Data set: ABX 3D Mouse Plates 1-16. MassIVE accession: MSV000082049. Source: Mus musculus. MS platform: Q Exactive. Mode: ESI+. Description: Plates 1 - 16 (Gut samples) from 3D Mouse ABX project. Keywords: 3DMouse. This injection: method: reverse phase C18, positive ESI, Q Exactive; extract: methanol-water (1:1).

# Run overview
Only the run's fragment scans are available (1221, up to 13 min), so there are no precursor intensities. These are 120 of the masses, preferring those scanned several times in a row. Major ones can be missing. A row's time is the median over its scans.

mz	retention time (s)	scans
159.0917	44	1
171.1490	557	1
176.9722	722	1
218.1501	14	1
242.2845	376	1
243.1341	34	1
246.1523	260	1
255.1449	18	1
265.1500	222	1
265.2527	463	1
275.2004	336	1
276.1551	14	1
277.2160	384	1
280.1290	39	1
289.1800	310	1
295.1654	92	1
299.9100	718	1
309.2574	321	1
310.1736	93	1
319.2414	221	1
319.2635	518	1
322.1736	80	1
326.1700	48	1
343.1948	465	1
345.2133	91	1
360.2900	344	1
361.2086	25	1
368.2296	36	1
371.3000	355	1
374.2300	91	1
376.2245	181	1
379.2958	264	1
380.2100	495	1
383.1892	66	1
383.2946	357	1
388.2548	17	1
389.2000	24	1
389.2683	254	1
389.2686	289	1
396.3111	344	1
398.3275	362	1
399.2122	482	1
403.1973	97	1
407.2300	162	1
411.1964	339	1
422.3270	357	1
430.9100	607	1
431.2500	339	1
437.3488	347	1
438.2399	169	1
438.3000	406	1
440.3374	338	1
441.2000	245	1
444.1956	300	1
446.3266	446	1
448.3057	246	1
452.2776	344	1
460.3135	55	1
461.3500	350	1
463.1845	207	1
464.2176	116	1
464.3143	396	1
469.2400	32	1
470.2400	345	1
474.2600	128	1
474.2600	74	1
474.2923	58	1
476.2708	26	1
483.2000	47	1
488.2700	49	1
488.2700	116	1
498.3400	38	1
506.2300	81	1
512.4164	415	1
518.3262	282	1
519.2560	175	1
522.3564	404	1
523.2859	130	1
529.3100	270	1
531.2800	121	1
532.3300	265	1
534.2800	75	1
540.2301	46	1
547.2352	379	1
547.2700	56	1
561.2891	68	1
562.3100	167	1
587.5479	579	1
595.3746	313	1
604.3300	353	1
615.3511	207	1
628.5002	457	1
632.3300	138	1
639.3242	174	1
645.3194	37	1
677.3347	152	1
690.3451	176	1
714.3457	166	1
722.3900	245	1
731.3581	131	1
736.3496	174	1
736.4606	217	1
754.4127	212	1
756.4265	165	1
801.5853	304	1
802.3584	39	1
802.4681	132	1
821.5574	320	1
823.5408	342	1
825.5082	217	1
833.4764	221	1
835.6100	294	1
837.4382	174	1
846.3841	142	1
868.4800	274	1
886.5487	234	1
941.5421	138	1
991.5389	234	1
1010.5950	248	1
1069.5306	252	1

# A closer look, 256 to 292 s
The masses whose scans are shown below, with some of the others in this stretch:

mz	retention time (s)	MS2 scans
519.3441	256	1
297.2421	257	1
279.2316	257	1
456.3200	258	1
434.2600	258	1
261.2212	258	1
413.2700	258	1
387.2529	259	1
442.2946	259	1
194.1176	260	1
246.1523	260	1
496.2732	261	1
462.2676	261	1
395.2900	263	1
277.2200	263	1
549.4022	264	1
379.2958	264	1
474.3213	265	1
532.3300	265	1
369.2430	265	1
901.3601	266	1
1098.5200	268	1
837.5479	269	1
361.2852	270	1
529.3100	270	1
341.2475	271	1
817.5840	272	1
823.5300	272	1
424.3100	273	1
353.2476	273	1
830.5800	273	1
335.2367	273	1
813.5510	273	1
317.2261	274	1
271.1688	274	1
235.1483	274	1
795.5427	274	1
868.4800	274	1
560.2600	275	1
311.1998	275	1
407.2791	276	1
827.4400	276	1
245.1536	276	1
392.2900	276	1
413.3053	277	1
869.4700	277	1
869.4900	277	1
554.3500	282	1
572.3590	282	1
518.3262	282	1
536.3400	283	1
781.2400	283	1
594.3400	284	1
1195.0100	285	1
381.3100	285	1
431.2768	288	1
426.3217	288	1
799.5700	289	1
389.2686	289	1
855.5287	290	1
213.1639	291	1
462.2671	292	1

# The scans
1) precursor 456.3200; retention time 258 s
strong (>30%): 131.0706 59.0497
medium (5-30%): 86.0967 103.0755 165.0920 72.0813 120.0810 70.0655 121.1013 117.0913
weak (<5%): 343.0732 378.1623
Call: Low-mass fragments fit 165.0920 C10H13O2+, 131.0706 C6H11O3+, 121.1013 C9H13+, 120.0810 C8H10N+, 117.0913 C6H13O2+, 103.0755 C5H11O2+, 86.0967 C5H12N+, 72.0813 C4H10N+, 70.0655 C4H8N+, 59.0497 C3H7O+. Formula: undetermined. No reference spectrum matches.

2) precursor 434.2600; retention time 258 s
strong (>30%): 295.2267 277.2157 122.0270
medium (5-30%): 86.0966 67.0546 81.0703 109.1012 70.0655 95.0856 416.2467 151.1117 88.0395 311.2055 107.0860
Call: Low-mass fragments fit 109.1012 C8H13+, 107.0860 C8H11+, 95.0856 C7H11+, 88.0395 C3H6NO2+, 86.0966 C5H12N+, 81.0703 C6H9+, 70.0655 C4H8N+, 67.0546 C5H7+. Formula: undetermined. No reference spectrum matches.

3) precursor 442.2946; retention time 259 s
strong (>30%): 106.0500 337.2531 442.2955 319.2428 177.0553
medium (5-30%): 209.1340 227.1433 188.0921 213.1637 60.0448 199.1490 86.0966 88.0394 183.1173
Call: Level 3: related to the [M+H-2H2O]+ ion of Ser-CA, CC(CCC(=O)NC(CO)C(=O)O)C1CCC2C3C(O)CC4CC(O)CCC4(C)C3CC(O)C12C, with -H2O (-18.0106 Da). That gives C27H40NO4+. The scaffold is a hypothesis.
Fragment ions: m/z 60.0448 C2H6NO+; m/z 88.0394 C3H6NO2+; m/z 106.0500 C3H8NO3+; m/z 183.1173 C14H15+; m/z 188.0921 C8H14NO4+; m/z 199.1490 C15H19+; m/z 213.1637 C16H21+; m/z 227.1433 C16H19O+; m/z 319.2428 C24H31+; m/z 337.2531 C24H33O+; m/z 442.2955 C27H40NO4+ (precursor)

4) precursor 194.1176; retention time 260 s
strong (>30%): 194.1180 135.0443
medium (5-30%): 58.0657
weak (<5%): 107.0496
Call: Tentatively (4-carboxyphenyl)methyl-trimethylazanium, C[N+](C)(C)Cc1ccc(C(=O)O)cc1 (C11H16NO2, [M]+).
Fragment ions: m/z 58.0657 C3H8N+; m/z 107.0496 C7H7O+ loss of C4H9NO; m/z 135.0443 C8H7O2+ loss of C3H9N; m/z 194.1180 C11H16NO2+ (precursor)
Ranked candidates for C11H16NO2 [M]+: (4-carboxyphenyl)methyl-trimethylazanium, C[N+](C)(C)Cc1ccc(C(=O)O)cc1 (0.57); (3-carboxyphenyl)methyl-trimethylazanium, C[N+](C)(C)Cc1cccc(C(=O)O)c1 (0.06); other (0.37)

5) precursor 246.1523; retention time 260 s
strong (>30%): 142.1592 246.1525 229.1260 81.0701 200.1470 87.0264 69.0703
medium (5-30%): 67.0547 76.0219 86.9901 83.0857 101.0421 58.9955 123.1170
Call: [M+H]+ of C12H23NO2S, probably 2-octyl-1,3-thiazolidine-4-carboxylic acid, CCCCCCCCC1NC(C(=O)O)CS1.
Fragment ions: m/z 58.9955 C2H3S+; m/z 67.0547 C5H7+; m/z 69.0703 C5H9+; m/z 76.0219 C2H6NS+; m/z 81.0701 C6H9+; m/z 83.0857 C6H11+; m/z 86.9901 C3H3OS+; m/z 87.0264 C4H7S+; m/z 101.0421 C5H9S+; m/z 123.1170 C9H15+; m/z 142.1592 C9H20N+; m/z 200.1470 C11H22NS+ loss of CH2O2; m/z 229.1260 C12H21O2S+ loss of NH3; m/z 246.1525 C12H24NO2S+ (precursor)
Ranked candidates for C12H23NO2S [M+H]+: 2-octyl-1,3-thiazolidine-4-carboxylic acid, CCCCCCCCC1NC(C(=O)O)CS1 (0.70); other (0.30)

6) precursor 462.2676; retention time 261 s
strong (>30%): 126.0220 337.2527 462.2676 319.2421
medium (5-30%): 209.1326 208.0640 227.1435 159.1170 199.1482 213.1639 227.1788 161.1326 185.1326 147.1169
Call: Tentative composition C26H40NO4S+.
Fragment ions: m/z 126.0220 C2H8NO3S+; m/z 147.1169 C11H15+; m/z 159.1170 C12H15+; m/z 161.1326 C12H17+; m/z 185.1326 C14H17+; m/z 199.1482 C15H19+; m/z 208.0640 C7H14NO4S+; m/z 209.1326 C16H17+; m/z 213.1639 C16H21+; m/z 227.1435 C16H19O+; m/z 227.1788 C17H23+; m/z 319.2421 C24H31+; m/z 337.2527 C24H33O+; m/z 462.2676 C26H40NO4S+ (precursor)

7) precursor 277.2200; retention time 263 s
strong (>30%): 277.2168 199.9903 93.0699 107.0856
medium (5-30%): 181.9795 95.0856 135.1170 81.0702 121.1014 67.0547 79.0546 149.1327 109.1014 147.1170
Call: Low-mass fragments fit 67.0547 C5H7+. Formula: undetermined. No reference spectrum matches.

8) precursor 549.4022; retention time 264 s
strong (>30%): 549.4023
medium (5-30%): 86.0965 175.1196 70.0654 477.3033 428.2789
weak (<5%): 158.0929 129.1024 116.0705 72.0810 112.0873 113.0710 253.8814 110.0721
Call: Tentative composition C30H53N4O5+.
Fragment ions: m/z 70.0654 C4H8N+; m/z 72.0810 C4H10N+; m/z 86.0965 C5H12N+; m/z 110.0721 C5H8N3+; m/z 112.0873 C5H10N3+; m/z 113.0710 C5H9N2O+; m/z 116.0705 C5H10NO2+; m/z 158.0929 C6H12N3O2+; m/z 175.1196 C6H15N4O2+; m/z 549.4023 C30H53N4O5+ (precursor)
Ranked candidates for C30H52N4O5 [M+H]+: Arg-HDCA, CC(CCC(=O)NC(CCCNC(=N)N)C(=O)O)C1CCC2C3CC(O)C4CC(O)CCC4(C)C3CCC12C (in silico) (0.07); Arg-DCA, CC(CCC(=O)NC(CCCNC(=N)N)C(=O)O)C1CCC2C3CCC4CC(O)CCC4(C)C3CC(O)C12C (0.06); other (0.87)

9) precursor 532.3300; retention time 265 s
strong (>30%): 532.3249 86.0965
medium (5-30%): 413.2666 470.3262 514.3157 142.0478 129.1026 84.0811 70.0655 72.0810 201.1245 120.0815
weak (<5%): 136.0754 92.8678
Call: Low-mass fragments fit 120.0815 C8H10N+, 86.0965 C5H12N+, 84.0811 C5H10N+, 72.0810 C4H10N+, 70.0655 C4H8N+. Formula: undetermined. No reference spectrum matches.

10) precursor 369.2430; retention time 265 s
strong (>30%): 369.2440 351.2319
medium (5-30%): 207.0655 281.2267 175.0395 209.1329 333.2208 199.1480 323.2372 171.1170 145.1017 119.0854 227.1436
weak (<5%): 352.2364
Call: Ion C24H33O3+, likely [M+H-2H2O]+ of C24H36O5; structure open.
Fragment ions: m/z 119.0854 C9H11+; m/z 145.1017 C11H13+; m/z 171.1170 C13H15+; m/z 175.0395 C10H7O3+; m/z 199.1480 C15H19+; m/z 209.1329 C16H17+; m/z 227.1436 C16H19O+; m/z 281.2267 C21H29+ loss of C3H4O3; m/z 323.2372 C23H31O+ loss of CH2O2; m/z 333.2208 C24H29O+ loss of 2 H2O; m/z 351.2319 C24H31O2+ loss of H2O; m/z 369.2440 C24H33O3+ (precursor)
Ranked candidates for C24H36O5 [M+H-2H2O]+: CC(CC(=O)C(=O)O)C1CCC2C3C(O)CC4CC(=O)CCC4(C)C3CCC12C (in silico) (0.19); 7beta-hydroxy-3,12-dioxo-5beta-cholan-24-oate, CC(CCC(=O)O)C1CCC2C3C(O)CC4CC(=O)CCC4(C)C3CC(=O)C12C (0.06); other (0.75)

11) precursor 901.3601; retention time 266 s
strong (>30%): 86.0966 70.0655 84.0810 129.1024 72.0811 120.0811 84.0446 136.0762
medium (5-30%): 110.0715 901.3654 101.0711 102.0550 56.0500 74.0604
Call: Tentative composition C48H54N4NaO12+. Another ion of the same compound would help confirm this.
Fragment ions: m/z 56.0500 C3H6N+; m/z 70.0655 C4H8N+; m/z 72.0811 C4H10N+; m/z 74.0604 C3H8NO+; m/z 84.0446 C4H6NO+; m/z 84.0810 C5H10N+; m/z 86.0966 C5H12N+; m/z 101.0711 C4H9N2O+; m/z 102.0550 C4H8NO2+; m/z 110.0715 C5H8N3+; m/z 120.0811 C8H10N+; m/z 136.0762 C8H10NO+; m/z 901.3654 C48H54N4NaO12+ (precursor)

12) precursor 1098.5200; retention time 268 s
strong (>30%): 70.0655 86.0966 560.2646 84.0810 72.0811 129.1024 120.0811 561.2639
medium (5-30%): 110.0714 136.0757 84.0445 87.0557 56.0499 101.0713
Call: Low-mass fragments fit 136.0757 C8H10NO+, 120.0811 C8H10N+, 110.0714 C5H8N3+, 101.0713 C4H9N2O+, 87.0557 C3H7N2O+, 86.0966 C5H12N+, 84.0810 C5H10N+, 84.0445 C4H6NO+, 72.0811 C4H10N+, 70.0655 C4H8N+, 56.0499 C3H6N+. Formula: undetermined. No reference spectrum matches.

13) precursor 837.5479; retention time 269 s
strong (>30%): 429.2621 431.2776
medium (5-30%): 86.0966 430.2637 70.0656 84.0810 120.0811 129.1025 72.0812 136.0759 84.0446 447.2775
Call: Low-mass fragments fit 136.0759 C8H10NO+, 120.0811 C8H10N+, 86.0966 C5H12N+, 84.0810 C5H10N+, 84.0446 C4H6NO+, 72.0812 C4H10N+, 70.0656 C4H8N+. Formula: undetermined. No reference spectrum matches.

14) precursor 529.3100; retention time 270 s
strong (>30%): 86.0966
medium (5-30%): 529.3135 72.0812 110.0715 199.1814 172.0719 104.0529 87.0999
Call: Low-mass fragments fit 172.0719 C6H10N3O3+, 110.0715 C5H8N3+, 86.0966 C5H12N+, 72.0812 C4H10N+. Formula: undetermined. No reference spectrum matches.

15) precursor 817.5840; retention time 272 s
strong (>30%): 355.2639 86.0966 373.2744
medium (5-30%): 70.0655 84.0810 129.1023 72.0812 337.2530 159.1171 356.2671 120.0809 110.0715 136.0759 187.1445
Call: Low-mass fragments fit 159.1171 C12H15+, 136.0759 C8H10NO+, 120.0809 C8H10N+, 110.0715 C5H8N3+, 86.0966 C5H12N+, 84.0810 C5H10N+, 72.0812 C4H10N+, 70.0655 C4H8N+. Formula: undetermined. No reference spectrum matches.

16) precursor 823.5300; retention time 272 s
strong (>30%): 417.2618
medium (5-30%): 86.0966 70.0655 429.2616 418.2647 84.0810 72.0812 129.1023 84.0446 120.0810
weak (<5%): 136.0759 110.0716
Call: Low-mass fragments fit 120.0810 C8H10N+, 86.0966 C5H12N+, 84.0810 C5H10N+, 84.0446 C4H6NO+, 72.0812 C4H10N+, 70.0655 C4H8N+. Formula: undetermined. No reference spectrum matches.

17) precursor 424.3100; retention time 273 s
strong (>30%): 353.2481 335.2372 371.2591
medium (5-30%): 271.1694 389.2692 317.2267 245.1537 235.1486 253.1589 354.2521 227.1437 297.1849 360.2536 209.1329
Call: Formula: undetermined. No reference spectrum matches.

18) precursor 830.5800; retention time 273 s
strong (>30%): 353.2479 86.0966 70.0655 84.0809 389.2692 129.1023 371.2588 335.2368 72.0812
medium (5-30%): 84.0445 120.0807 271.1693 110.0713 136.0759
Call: Tentatively 7-Ketodeoxycholic acid, CC(CCC(=O)O)C1CCC2C3C(=O)CC4CC(O)CCC4(C)C3CC(O)C12C (C24H38O5, [2M+NH4]+). Another ion of the same compound would help confirm this.
Fragment ions: m/z 70.0655 C4H8N+; m/z 72.0812 C4H10N+; m/z 84.0445 C4H6NO+; m/z 84.0809 C5H10N+; m/z 86.0966 C5H12N+; m/z 120.0807 C8H10N+; m/z 136.0759 C8H10NO+; m/z 271.1693 C18H23O2+; m/z 335.2368 C24H31O+; m/z 353.2479 C24H33O2+; m/z 371.2588 C24H35O3+; m/z 389.2692 C24H37O4+

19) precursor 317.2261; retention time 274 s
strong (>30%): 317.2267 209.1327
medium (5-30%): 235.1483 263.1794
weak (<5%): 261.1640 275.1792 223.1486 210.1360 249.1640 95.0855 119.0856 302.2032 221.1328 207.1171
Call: Tentative composition C24H29+.
Fragment ions: m/z 95.0855 C7H11+; m/z 119.0856 C9H11+; m/z 207.1171 C16H15+; m/z 209.1327 C16H17+; m/z 221.1328 C17H17+ loss of C7H12; m/z 223.1486 C17H19+ loss of C7H10; m/z 235.1483 C18H19+ loss of C6H10; m/z 249.1640 C19H21+ loss of C5H8; m/z 261.1640 C20H21+ loss of C4H8; m/z 263.1794 C20H23+ loss of C4H6; m/z 275.1792 C21H23+ loss of C3H6; m/z 317.2267 C24H29+ (precursor)

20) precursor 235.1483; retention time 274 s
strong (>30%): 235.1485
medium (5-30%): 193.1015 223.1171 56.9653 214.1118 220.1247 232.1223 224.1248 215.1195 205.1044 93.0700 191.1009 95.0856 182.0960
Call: Mass differences fit C3H6 to 193.1015. Formula: undetermined. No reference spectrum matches.

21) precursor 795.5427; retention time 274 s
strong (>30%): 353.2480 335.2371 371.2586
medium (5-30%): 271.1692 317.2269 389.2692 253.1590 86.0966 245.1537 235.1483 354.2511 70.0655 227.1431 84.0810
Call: Low-mass fragments fit 86.0966 C5H12N+, 84.0810 C5H10N+, 70.0655 C4H8N+. Formula: undetermined. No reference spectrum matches.

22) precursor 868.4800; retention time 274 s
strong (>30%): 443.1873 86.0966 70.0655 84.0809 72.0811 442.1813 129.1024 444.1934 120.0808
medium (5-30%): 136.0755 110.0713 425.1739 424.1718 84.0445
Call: Low-mass fragments fit 120.0808 C8H10N+, 110.0713 C5H8N3+, 86.0966 C5H12N+, 84.0809 C5H10N+, 84.0445 C4H6NO+, 72.0811 C4H10N+, 70.0655 C4H8N+. Formula: undetermined. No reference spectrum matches.

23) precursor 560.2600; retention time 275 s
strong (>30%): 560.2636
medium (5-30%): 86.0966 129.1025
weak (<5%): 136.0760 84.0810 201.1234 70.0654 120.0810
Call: Low-mass fragments fit 136.0760 C8H10NO+, 120.0810 C8H10N+, 86.0966 C5H12N+, 84.0810 C5H10N+, 70.0654 C4H8N+. Candidate ion formulas, none certain: C28H38N3O9+, score 0.24. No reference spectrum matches.

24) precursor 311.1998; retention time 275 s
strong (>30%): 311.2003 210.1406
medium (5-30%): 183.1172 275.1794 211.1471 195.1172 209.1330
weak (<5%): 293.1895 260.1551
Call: Tentative composition C21H27O2+.
Fragment ions: m/z 183.1172 C14H15+; m/z 195.1172 C15H15+; m/z 209.1330 C16H17+; m/z 210.1406 C16H18+•; m/z 275.1794 C21H23+ loss of 2 H2O; m/z 293.1895 C21H25O+ loss of H2O; m/z 311.2003 C21H27O2+ (precursor)

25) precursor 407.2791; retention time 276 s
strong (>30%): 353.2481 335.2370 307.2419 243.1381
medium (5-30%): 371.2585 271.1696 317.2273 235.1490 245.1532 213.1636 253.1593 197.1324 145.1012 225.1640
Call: Appears at about the same time as scan 18, and the two masses fit one molecule, C24H38O5, as [2M+NH4]+ there and [M+H]+ here. From this scan alone: C24H38O5, seen as [M+H]+. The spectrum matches 3-alpha-7-beta-12-keto, CC(CCC(=O)O)C1CCC2C3C(O)CC4CC(O)CCC4(C)C3CC(=O)C12C (MSI level 2). No standard was run, so an isomer is possible.
Fragment ions: m/z 145.1012 C11H13+; m/z 197.1324 C15H17+; m/z 213.1636 C16H21+; m/z 245.1532 C16H21O2+; m/z 307.2419 C23H31+; m/z 317.2273 C24H29+; m/z 335.2370 C24H31O+; m/z 353.2481 C24H33O2+ loss of 3 H2O; m/z 371.2585 C24H35O3+ loss of 2 H2O

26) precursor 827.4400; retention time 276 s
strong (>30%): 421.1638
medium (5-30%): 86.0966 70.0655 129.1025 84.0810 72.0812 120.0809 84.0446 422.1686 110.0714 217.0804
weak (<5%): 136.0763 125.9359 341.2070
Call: Low-mass fragments fit 120.0809 C8H10N+, 110.0714 C5H8N3+, 86.0966 C5H12N+, 84.0810 C5H10N+, 84.0446 C4H6NO+, 72.0812 C4H10N+, 70.0655 C4H8N+. Formula: undetermined. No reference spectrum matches.

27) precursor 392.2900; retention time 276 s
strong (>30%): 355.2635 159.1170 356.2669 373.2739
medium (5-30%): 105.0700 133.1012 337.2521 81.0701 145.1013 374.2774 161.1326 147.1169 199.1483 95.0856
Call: Low-mass fragments fit 161.1326 C12H17+, 159.1170 C12H15+, 147.1169 C11H15+, 145.1013 C11H13+, 133.1012 C10H13+, 105.0700 C8H9+, 95.0856 C7H11+, 81.0701 C6H9+. Formula: undetermined. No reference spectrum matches.

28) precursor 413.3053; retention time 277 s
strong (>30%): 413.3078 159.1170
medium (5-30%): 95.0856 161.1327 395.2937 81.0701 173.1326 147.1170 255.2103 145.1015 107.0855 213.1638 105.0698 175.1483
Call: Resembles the [M+H-H2O]+ spectrum of 9-acetyl-17-hydroxy-10,14-dimethyl-20-oxahexacyclo[11.9.0.0<2,10>.0<4,9>.0<14, 19>.0<19,21>]docosane (CC(=O)C12CCCCC1CC1C3CC4OC45CC(O)CCC5(C)C3CCC12C, m/z 369.2788); the precursor differs by +C2H4O. Ion formula C27H41O3+. The formula is firmer than the structure.
Fragment ions: m/z 81.0701 C6H9+; m/z 95.0856 C7H11+; m/z 105.0698 C8H9+; m/z 107.0855 C8H11+; m/z 145.1015 C11H13+; m/z 147.1170 C11H15+; m/z 159.1170 C12H15+; m/z 161.1327 C12H17+; m/z 173.1326 C13H17+; m/z 175.1483 C13H19+; m/z 213.1638 C16H21+; m/z 395.2937 C27H39O2+ loss of H2O; m/z 413.3078 C27H41O3+ (precursor)

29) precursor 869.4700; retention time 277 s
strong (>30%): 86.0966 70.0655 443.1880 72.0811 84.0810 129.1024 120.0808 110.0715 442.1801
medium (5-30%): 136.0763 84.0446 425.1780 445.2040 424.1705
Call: Low-mass fragments fit 136.0763 C8H10NO+, 120.0808 C8H10N+, 110.0715 C5H8N3+, 86.0966 C5H12N+, 84.0810 C5H10N+, 84.0446 C4H6NO+, 72.0811 C4H10N+, 70.0655 C4H8N+. Formula: undetermined. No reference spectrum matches.

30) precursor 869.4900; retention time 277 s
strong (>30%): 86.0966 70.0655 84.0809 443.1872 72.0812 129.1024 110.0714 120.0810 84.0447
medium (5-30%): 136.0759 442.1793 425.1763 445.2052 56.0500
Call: Low-mass fragments fit 136.0759 C8H10NO+, 120.0810 C8H10N+, 110.0714 C5H8N3+, 86.0966 C5H12N+, 84.0809 C5H10N+, 84.0447 C4H6NO+, 72.0812 C4H10N+, 70.0655 C4H8N+, 56.0500 C3H6N+. Formula: undetermined. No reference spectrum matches.

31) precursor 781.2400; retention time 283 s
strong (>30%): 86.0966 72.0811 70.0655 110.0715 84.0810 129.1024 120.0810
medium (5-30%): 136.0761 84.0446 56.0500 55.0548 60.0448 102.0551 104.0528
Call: Low-mass fragments fit 136.0761 C8H10NO+, 120.0810 C8H10N+, 110.0715 C5H8N3+, 102.0551 C4H8NO2+, 86.0966 C5H12N+, 84.0810 C5H10N+, 84.0446 C4H6NO+, 72.0811 C4H10N+, 70.0655 C4H8N+, 60.0448 C2H6NO+, 56.0500 C3H6N+, 55.0548 C4H7+. Formula: undetermined. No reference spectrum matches.

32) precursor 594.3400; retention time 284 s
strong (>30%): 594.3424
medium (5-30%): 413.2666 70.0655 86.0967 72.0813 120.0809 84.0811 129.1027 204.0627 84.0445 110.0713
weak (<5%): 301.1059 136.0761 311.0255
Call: Likely Tyr-CA, CC(CCC(=O)NC(Cc1ccc(O)cc1)C(=O)O)C1CCC2C3C(O)CC4CC(O)CCC4(C)C3CC(O)C12C or a close isomer (C33H49NO7, [M+Na]+). Likely class: Steroids and steroid derivatives. This scan alone may not settle the call.
Fragment ions: m/z 70.0655 C4H8N+; m/z 72.0813 C4H10N+; m/z 84.0445 C4H6NO+; m/z 84.0811 C5H10N+; m/z 86.0967 C5H12N+; m/z 120.0809 C8H10N+; m/z 136.0761 C8H10NO+; m/z 204.0627 C9H11NNaO3+; m/z 301.1059 C15H18NaO5+; m/z 413.2666 C24H38NaO4+; m/z 594.3424 C33H49NNaO7+ (precursor)
Ranked candidates for C33H49NO7 [M+Na]+: Tyr-CA, CC(CCC(=O)NC(Cc1ccc(O)cc1)C(=O)O)C1CCC2C3C(O)CC4CC(O)CCC4(C)C3CC(O)C12C (0.24); CC(CCC(=O)NC(Cc1ccc(O)cc1)C(=O)O)C1C(O)CC2C3C(O)CC4CC(O)CCC4(C)C3CCC21C (in silico) (0.04); other (0.72)

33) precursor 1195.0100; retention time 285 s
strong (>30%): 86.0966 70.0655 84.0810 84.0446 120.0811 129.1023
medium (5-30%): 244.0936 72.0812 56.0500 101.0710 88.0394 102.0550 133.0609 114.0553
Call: Low-mass fragments fit 120.0811 C8H10N+, 114.0553 C5H8NO2+, 102.0550 C4H8NO2+, 101.0710 C4H9N2O+, 88.0394 C3H6NO2+, 86.0966 C5H12N+, 84.0810 C5H10N+, 84.0446 C4H6NO+, 72.0812 C4H10N+, 70.0655 C4H8N+, 56.0500 C3H6N+. Formula: undetermined. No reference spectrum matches.

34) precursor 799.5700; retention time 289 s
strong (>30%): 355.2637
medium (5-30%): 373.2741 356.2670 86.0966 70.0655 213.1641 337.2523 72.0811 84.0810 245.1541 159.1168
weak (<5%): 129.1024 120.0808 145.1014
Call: Low-mass fragments fit 159.1168 C12H15+, 86.0966 C5H12N+, 84.0810 C5H10N+, 72.0811 C4H10N+, 70.0655 C4H8N+. Formula: undetermined. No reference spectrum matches.

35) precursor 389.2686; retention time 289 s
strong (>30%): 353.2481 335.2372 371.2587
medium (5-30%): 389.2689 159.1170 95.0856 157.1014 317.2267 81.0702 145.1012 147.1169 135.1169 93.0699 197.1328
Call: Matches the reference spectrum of 3alpha,6beta,7beta,12alpha-Tetrahydroxy-5beta-cholan-24-oic Acid. Formula C24H40O6, ion [M+H-2H2O]+, structure C1(O)CCC2(C)C(C1)C(O)C(O)C1C2CC(O)C2(C)C(C(C)CCC(=O)O)CCC12.
Fragment ions: m/z 95.0856 C7H11+; m/z 135.1169 C10H15+; m/z 145.1012 C11H13+; m/z 147.1169 C11H15+; m/z 157.1014 C12H13+; m/z 159.1170 C12H15+; m/z 197.1328 C15H17+; m/z 317.2267 C24H29+; m/z 335.2372 C24H31O+ loss of 3 H2O; m/z 353.2481 C24H33O2+ loss of 2 H2O; m/z 371.2587 C24H35O3+ loss of H2O; m/z 389.2689 C24H37O4+ (precursor)

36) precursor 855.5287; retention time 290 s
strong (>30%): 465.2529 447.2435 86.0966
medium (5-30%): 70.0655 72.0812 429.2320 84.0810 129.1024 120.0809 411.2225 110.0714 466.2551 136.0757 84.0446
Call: Low-mass fragments fit 136.0757 C8H10NO+, 120.0809 C8H10N+, 110.0714 C5H8N3+, 86.0966 C5H12N+, 84.0810 C5H10N+, 84.0446 C4H6NO+, 72.0812 C4H10N+, 70.0655 C4H8N+. Formula: undetermined. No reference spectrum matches.

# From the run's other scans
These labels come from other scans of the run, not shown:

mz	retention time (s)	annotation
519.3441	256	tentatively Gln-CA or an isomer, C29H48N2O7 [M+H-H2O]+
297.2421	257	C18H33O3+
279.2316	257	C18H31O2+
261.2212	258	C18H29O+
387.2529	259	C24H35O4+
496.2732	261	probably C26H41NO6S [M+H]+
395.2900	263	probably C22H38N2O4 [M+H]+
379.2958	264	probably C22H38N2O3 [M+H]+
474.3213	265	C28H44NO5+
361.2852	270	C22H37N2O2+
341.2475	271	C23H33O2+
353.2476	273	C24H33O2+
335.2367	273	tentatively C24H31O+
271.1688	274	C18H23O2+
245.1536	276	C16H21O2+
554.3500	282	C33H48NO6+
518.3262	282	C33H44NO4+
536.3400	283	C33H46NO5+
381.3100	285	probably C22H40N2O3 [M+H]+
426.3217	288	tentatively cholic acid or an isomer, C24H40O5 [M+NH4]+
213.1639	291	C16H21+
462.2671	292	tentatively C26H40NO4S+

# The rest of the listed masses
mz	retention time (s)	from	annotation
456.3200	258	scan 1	unassigned
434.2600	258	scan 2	unassigned
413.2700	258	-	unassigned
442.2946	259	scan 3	C27H40NO4+
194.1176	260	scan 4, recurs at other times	tentatively (4-carboxyphenyl)methyl-trimethylazanium, C11H16NO2 [M]+, usually a lab contaminant (perhaps background, or a peak's tail)
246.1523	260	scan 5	likely 2-octyl-1,3-thiazolidine-4-carboxylic acid, C12H23NO2S [M+H]+
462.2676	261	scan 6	tentatively C26H40NO4S+
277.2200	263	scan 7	unassigned
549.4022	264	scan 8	tentatively C30H53N4O5+
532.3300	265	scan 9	unassigned
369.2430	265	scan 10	probably C24H36O5 [M+H-2H2O]+
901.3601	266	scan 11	tentatively C48H54N4NaO12+
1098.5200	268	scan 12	unassigned
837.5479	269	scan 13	unassigned
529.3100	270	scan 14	unassigned
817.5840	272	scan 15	unassigned
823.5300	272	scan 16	unassigned
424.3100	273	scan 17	unassigned
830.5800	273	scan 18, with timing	tentatively 7-Ketodeoxycholic acid, C24H38O5 [2M+NH4]+, though it may just be [2M+NH4]+ of the molecule that gives 407.2791 (putatively 3-alpha-7-beta-12-keto)
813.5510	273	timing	probably [2M+H]+ of the molecule that gives 407.2791 (putatively 3-alpha-7-beta-12-keto)
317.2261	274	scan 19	tentatively C24H29+
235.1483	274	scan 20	unassigned
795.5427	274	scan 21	unassigned
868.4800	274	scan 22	unassigned
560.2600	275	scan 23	unassigned
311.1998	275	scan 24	tentatively C21H27O2+
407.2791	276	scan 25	putatively 3-alpha-7-beta-12-keto, C24H38O5 [M+H]+
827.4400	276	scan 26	unassigned
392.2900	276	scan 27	unassigned
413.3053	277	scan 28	C27H41O3+
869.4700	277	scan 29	unassigned
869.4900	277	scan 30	unassigned
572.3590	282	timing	probably [M+H]+ of the molecule that gives 594.3400 (likely Tyr-CA or an isomer)
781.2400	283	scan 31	unassigned
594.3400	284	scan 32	likely Tyr-CA or an isomer, C33H49NO7 [M+Na]+
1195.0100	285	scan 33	unassigned
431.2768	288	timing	probably [M+Na]+ of the molecule that gives 426.3217 (tentatively cholic acid or an isomer)
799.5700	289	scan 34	unassigned
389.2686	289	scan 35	putatively 3alpha,6beta,7beta,12alpha-Tetrahydroxy-5beta-cholan-24-oic Acid, C24H40O6 [M+H-2H2O]+
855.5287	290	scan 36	unassigned

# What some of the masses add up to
- At 276 s, 2 masses probably come from one molecule, putatively 3-alpha-7-beta-12-keto (C24H38O5): 407.2791 [M+H]+ and 813.5510 [2M+H]+.
- At 284 s, 2 masses probably come from one molecule, likely Tyr-CA or an isomer (C33H49NO7): 594.3400 [M+Na]+ and 572.3590 [M+H]+.
- At 288 s, 2 masses probably come from one molecule, tentatively cholic acid or an isomer (C24H40O5): 426.3217 [M+NH4]+ and 431.2768 [M+Na]+.